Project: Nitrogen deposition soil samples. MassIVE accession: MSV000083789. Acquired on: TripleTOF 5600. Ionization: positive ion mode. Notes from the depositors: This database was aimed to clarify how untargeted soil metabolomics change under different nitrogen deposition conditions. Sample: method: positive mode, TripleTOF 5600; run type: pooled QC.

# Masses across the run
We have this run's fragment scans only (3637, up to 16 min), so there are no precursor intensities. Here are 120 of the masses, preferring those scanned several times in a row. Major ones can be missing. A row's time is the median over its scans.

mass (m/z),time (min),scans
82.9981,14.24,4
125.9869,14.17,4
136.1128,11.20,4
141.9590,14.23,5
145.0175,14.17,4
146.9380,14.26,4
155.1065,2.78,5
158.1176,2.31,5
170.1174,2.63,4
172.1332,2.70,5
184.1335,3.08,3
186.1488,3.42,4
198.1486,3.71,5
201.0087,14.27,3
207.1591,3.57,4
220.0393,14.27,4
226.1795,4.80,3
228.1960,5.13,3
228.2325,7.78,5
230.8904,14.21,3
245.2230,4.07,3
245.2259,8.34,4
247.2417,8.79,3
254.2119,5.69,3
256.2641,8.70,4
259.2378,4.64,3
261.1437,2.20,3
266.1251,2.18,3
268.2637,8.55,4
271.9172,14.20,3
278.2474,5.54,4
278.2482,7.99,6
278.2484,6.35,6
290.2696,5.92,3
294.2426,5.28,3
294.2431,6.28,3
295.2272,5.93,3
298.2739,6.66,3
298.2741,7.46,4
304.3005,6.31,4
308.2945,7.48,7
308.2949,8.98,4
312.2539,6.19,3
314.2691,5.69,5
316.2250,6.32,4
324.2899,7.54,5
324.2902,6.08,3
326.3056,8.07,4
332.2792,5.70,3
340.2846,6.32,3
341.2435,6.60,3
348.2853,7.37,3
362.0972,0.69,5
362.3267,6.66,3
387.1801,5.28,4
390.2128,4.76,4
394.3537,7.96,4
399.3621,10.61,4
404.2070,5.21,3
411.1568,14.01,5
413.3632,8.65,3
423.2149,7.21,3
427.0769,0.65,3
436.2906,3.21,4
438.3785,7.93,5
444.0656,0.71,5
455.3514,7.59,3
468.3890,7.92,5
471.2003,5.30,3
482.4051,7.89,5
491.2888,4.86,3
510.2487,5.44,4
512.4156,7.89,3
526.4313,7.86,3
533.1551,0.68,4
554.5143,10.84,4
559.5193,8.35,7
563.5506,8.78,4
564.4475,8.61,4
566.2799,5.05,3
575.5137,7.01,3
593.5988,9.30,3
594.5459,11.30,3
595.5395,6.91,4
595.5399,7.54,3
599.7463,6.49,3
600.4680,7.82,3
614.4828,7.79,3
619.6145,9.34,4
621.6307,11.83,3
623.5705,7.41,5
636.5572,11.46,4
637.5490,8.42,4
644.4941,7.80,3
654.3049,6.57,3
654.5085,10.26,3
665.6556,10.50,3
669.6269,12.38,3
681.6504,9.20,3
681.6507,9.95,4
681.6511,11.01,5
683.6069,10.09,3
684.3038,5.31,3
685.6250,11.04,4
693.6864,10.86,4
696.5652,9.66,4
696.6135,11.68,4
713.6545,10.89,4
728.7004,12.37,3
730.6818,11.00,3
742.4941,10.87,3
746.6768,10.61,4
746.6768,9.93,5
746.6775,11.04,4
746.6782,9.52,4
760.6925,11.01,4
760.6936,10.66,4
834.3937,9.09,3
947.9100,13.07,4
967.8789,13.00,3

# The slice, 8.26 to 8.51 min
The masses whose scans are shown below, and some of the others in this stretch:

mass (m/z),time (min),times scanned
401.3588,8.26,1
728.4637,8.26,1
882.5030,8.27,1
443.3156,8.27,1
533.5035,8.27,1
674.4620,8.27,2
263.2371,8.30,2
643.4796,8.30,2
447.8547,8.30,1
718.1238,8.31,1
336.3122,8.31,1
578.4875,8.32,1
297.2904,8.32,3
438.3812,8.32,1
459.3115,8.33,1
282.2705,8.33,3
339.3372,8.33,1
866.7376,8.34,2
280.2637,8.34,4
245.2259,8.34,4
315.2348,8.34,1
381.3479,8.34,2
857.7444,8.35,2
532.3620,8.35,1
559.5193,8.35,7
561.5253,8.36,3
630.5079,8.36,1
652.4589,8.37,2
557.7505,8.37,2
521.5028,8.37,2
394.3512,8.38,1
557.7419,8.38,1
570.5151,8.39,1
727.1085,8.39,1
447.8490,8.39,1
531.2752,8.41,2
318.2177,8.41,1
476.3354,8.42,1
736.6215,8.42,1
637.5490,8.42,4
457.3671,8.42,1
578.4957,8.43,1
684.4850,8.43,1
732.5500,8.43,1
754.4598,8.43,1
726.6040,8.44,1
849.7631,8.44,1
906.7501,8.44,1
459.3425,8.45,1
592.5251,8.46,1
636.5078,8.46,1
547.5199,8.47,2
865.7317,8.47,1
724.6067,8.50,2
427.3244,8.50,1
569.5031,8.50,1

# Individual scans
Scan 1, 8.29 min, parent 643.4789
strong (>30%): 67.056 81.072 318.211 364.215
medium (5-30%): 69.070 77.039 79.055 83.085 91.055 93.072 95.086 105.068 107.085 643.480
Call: Fragments with one fitting formula: 95.086 C7H11+, 91.055 C7H7+, 79.055 C6H7+, 77.039 C6H5+, 69.070 C5H9+.

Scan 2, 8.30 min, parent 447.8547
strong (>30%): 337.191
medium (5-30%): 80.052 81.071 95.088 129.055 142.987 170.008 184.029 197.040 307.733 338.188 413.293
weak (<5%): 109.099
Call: Fragments with one fitting formula: 170.008 C6H4NO5+, 129.055 C6H9O3+, 81.071 C6H9+.

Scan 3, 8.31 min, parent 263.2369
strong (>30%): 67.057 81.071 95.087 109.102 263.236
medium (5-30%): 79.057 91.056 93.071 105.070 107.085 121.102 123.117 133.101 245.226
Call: Precursor loses H2O to 245.226. The ion is C18H31O+. Some main peaks are unassigned, so the spectrum may be mixed.

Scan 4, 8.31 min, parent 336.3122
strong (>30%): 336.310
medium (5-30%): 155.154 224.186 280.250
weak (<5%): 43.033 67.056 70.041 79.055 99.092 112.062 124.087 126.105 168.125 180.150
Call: Precursor loses C4H8 to 280.250. Assigned product ions: 280.250 C15H30N5+, 224.186 C11H22N5+. [M+H]+ of C19H37N5; best candidate, uncertain: 2-N,2-N,4-N,4-N-tetrabutyl-1,3,5-triazine-2,4-diamine, CCCCN(CCCC)c1ncnc(N(CCCC)CCCC)n1. Confidence 0.59.
Structure candidates for C19H37N5 [M+H]+, most likely first:
59% 2-N,2-N,4-N,4-N-tetrabutyl-1,3,5-triazine-2,4-diamine, CCCCN(CCCC)c1ncnc(N(CCCC)CCCC)n1
3% CC(C)CN(CC(C)C)c1ncnc(N(CC(C)C)CC(C)C)n1 (in silico)
38% something else

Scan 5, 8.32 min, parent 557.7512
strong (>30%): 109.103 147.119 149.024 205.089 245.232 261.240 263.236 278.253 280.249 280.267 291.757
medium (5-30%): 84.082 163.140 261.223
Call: Not annotated.

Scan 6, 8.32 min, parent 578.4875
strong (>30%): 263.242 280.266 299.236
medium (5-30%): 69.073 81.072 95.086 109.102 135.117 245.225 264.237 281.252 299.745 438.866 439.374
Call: Fragments with one fitting formula: 135.117 C10H15+, 109.102 C8H13+, 95.086 C7H11+.

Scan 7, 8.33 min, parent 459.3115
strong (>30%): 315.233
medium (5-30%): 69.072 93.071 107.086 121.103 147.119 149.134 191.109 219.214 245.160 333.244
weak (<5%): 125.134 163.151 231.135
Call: Ion C28H43O5+, likely [M+H]+ of C28H42O5; structure open. A better scan would help confirm this. Confidence 0.71.
Structure candidates for C28H42O5 [M+H]+, most likely first:
15% Chaxine B, CC(C)C(C)C=CC(C)C1CCC2C(=CC(=O)OC3(C)CCC(O)CC3=O)C(=O)CCC21C
85% something else

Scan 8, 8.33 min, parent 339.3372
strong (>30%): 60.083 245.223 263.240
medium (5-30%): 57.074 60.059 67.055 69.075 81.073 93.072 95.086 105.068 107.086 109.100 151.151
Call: Best ion formula, uncertain: C21H43N2O+. Some main peaks are unassigned, so the spectrum may be mixed.

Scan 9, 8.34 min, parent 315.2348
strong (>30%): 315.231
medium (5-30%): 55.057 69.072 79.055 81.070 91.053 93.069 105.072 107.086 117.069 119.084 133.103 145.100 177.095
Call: Fragments with one fitting formula: 133.103 C10H13+, 107.086 C8H11+, 81.070 C6H9+, 79.055 C6H7+.

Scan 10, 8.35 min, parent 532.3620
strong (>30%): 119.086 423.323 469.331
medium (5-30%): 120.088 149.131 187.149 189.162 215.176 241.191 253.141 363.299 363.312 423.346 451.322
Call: Fragments with one fitting formula: 119.086 C9H11+.

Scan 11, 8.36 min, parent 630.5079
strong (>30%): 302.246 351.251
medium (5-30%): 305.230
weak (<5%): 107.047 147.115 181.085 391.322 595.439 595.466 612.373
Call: Best ion formula, uncertain: C37H69NNaO5+. Another ion of the same compound would help confirm this. Confidence 0.81.

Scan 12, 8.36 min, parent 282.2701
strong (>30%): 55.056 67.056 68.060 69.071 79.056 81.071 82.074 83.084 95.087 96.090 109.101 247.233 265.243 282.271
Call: Precursor loses NH3 to 265.243, H2O + NH3 to 247.233. Best ion formula, uncertain: C18H34NO+. What was isolated is the M+2 isotope of that ion.

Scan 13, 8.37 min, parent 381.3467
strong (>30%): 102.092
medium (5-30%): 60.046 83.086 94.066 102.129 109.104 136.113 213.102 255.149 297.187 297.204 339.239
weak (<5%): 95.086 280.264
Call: Fragments with one fitting formula: 136.113 C9H14N+, 94.066 C6H8N+, 83.086 C6H11+. Ranked ion formulas (unconfirmed): C23H45N2O2+ 0.83. Top candidate: [M+H]+ of C23H44N2O2.

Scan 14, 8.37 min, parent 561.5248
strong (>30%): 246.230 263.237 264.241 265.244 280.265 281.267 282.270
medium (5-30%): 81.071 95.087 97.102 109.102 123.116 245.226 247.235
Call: The ion at 281.267 would be the monomer if this is a proton-bound dimer. Fragments with one fitting formula: 109.102 C8H13+, 97.102 C7H13+, 95.087 C7H11+, 81.071 C6H9+.

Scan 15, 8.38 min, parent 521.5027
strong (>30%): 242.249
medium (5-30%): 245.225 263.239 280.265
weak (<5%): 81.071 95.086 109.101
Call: Ranked ion formulas (unconfirmed): C33H65N2O2+ 0.50.

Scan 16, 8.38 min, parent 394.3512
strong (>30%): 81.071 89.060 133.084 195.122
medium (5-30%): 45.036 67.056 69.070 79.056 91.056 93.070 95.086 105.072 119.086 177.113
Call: Ion C21H48NO5+, likely [M+NH4]+ of C21H44O5; structure open. A better scan would help confirm this. Confidence 0.90.
Structure candidates for C21H44O5 [M+NH4]+, most likely first:
12% 2-[2-[2-(2-tridecoxyethoxy)ethoxy]ethoxy]ethanol, CCCCCCCCCCCCCOCCOCCOCCOCCO
6% 2-[2-[2-(2-tridecan-7-yloxyethoxy)ethoxy]ethoxy]ethanol, CCCCCCC(CCCCCC)OCCOCCOCCOCCO
4% CCCCCCCCCCCC(C)OCCOCCOCCOCCO (in silico)
78% something else

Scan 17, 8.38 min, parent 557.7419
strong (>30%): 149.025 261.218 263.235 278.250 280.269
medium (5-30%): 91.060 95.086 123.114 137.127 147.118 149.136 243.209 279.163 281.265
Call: Fragments with one fitting formula: 95.086 C7H11+.

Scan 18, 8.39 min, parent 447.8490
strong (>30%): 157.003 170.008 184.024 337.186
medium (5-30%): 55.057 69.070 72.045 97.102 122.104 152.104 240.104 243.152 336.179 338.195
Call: Fragments with one fitting formula: 97.102 C7H13+, 72.045 C3H6NO+, 69.070 C5H9+.

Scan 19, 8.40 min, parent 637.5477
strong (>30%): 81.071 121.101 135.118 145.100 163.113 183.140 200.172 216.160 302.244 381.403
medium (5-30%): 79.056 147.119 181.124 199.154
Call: Best ion formula, uncertain: C38H73N2O5+. A better scan would help confirm this. Confidence 0.65.

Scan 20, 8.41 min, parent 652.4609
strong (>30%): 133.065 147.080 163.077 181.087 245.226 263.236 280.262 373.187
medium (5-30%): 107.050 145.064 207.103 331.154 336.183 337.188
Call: Ranked ion formulas (unconfirmed): C40H62NO6+ 0.09.

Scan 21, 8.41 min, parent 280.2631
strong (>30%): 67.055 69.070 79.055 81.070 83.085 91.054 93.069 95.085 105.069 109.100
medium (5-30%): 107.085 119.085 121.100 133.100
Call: The ion is C18H34NO+. Confidence 1.00. Class: Fatty Acyls.

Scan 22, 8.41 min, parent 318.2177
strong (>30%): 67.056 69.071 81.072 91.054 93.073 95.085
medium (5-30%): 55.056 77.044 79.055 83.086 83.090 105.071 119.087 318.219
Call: Best ion formula, uncertain: C18H33KNO+. Another ion of the same compound would help confirm this. Confidence 0.57.

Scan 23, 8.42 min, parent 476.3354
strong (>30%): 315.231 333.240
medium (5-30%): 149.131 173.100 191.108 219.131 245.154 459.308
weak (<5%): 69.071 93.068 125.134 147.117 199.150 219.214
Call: Assigned product ions: 333.240 C21H33O3+, 315.231 C21H31O2+, 191.108 C12H15O2+. [M+NH4]+ of C28H42O5; a weak lead is Chaxine B, CC(C)C(C)C=CC(C)C1CCC2C(=CC(=O)OC3(C)CCC(O)CC3=O)C(=O)CCC21C or something close to it. Confidence 0.51.
Structure candidates for C28H42O5 [M+NH4]+, most likely first:
41% Chaxine B, CC(C)C(C)C=CC(C)C1CCC2C(=CC(=O)OC3(C)CCC(O)CC3=O)C(=O)CCC21C
6% CC(C)C(C)C=CC(C)C1CCC2C(=CC(=O)OC3CCC(C)(O)C(=O)C3)C(=O)CCC21C
53% something else

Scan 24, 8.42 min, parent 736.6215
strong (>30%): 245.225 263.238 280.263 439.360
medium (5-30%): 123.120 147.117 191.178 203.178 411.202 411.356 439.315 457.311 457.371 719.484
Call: Not annotated.

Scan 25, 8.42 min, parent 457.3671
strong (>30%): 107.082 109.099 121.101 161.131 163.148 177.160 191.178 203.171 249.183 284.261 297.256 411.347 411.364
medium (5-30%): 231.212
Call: Precursor loses CH2O2 to 411.364. The ion is C30H49O3+. A better scan would help confirm this.

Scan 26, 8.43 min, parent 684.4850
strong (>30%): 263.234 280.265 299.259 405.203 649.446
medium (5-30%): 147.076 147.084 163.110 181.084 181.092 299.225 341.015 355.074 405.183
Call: Precursor loses H2O + NH3 to 649.446. Fragments with one fitting formula: 147.076 C5H11N2O3+.

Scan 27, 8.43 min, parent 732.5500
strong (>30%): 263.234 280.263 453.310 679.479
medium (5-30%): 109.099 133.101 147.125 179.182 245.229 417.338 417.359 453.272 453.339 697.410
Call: Fragments with one fitting formula: 147.125 C5H15N4O+, 133.101 C10H13+.

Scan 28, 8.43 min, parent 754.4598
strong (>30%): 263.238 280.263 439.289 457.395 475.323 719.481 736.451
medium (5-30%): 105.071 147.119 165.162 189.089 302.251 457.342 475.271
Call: Precursor loses H2O to 736.451. Fragments with one fitting formula: 105.071 C8H9+.

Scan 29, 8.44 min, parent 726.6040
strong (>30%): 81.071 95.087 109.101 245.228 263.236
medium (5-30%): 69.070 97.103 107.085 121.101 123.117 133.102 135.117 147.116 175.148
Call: Fragments with one fitting formula: 133.102 C10H13+, 123.117 C9H15+, 107.085 C8H11+, 95.087 C7H11+, 81.071 C6H9+. Ranked ion formulas (unconfirmed): C46H80NO5+ 0.46.

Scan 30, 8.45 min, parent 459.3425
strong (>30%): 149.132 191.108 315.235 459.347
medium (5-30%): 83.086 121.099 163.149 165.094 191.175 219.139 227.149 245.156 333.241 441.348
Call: Fragments with one fitting formula: 163.149 C12H19+, 149.132 C11H17+, 83.086 C6H11+.

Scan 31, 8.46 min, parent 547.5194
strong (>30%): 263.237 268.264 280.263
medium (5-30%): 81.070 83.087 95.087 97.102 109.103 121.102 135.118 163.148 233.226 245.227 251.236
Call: Fragments with one fitting formula: 135.118 C10H15+, 121.102 C9H13+, 97.102 C7H13+, 95.087 C7H11+, 81.070 C6H9+. Ranked ion formulas (unconfirmed): C35H67N2O2+ 0.59.

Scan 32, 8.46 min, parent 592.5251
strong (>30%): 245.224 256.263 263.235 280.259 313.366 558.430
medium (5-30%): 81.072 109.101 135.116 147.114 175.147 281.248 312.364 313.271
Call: Fragments with one fitting formula: 109.101 C8H13+.

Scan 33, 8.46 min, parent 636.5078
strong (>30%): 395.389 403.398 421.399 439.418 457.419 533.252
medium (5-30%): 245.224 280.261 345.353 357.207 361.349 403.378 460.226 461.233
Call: The ion is C34H70NO9+. A better scan would help confirm this.

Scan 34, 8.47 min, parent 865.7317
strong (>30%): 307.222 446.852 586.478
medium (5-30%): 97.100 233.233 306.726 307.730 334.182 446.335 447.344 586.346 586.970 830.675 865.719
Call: Fragments with one fitting formula: 97.100 C7H13+.

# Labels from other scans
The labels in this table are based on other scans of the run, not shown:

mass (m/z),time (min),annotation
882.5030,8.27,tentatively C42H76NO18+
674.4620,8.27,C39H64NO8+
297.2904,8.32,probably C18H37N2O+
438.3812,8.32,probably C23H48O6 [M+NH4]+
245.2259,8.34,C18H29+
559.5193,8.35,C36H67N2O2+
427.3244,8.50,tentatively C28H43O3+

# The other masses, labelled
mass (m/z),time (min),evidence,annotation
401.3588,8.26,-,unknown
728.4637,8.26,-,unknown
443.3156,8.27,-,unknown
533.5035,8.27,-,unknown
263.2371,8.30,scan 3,probably C18H31O+ (the spectrum may be mixed)
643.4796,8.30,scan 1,unknown
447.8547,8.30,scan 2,unknown
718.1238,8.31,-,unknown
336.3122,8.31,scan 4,"tentatively 2-N,2-N,4-N,4-N-tetrabutyl-1,3,5-triazine-2,4-diamine, C19H37N5 [M+H]+, usually a lab contaminant"
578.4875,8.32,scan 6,unknown
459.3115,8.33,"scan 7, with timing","probably C28H42O5 [M+H]+, though it may just be [M+K]+ of the molecule that gives 438.3812 (C23H48O6)"
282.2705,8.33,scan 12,perhaps an isotope peak of C18H34NO+
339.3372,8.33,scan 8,tentatively C21H43N2O+ (the spectrum may be mixed)
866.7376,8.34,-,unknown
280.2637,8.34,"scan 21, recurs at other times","C18H34NO+ (perhaps background, or a peak's tail)"
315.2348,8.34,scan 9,unknown
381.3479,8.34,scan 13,unknown
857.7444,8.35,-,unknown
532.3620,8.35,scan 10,unknown
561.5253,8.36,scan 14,unknown
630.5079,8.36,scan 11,tentatively C37H69NNaO5+
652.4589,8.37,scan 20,unknown
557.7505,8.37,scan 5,unknown
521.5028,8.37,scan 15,unknown
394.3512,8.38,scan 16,probably C21H44O5 [M+NH4]+
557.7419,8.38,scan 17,unknown
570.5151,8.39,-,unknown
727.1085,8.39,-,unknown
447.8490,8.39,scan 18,unknown
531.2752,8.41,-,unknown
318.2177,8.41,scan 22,tentatively C18H33KNO+
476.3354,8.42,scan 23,"tentatively Chaxine B or an isomer, C28H42O5 [M+NH4]+"
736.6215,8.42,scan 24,unknown
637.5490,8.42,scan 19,tentatively C38H73N2O5+
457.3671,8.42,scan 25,probably C30H49O3+
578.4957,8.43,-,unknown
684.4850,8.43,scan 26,unknown
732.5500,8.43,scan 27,unknown
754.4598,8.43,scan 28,unknown
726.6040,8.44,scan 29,unknown
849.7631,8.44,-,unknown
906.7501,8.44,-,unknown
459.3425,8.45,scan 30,unknown
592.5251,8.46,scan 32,unknown
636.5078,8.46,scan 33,probably C34H70NO9+
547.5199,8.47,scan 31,unknown
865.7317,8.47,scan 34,unknown
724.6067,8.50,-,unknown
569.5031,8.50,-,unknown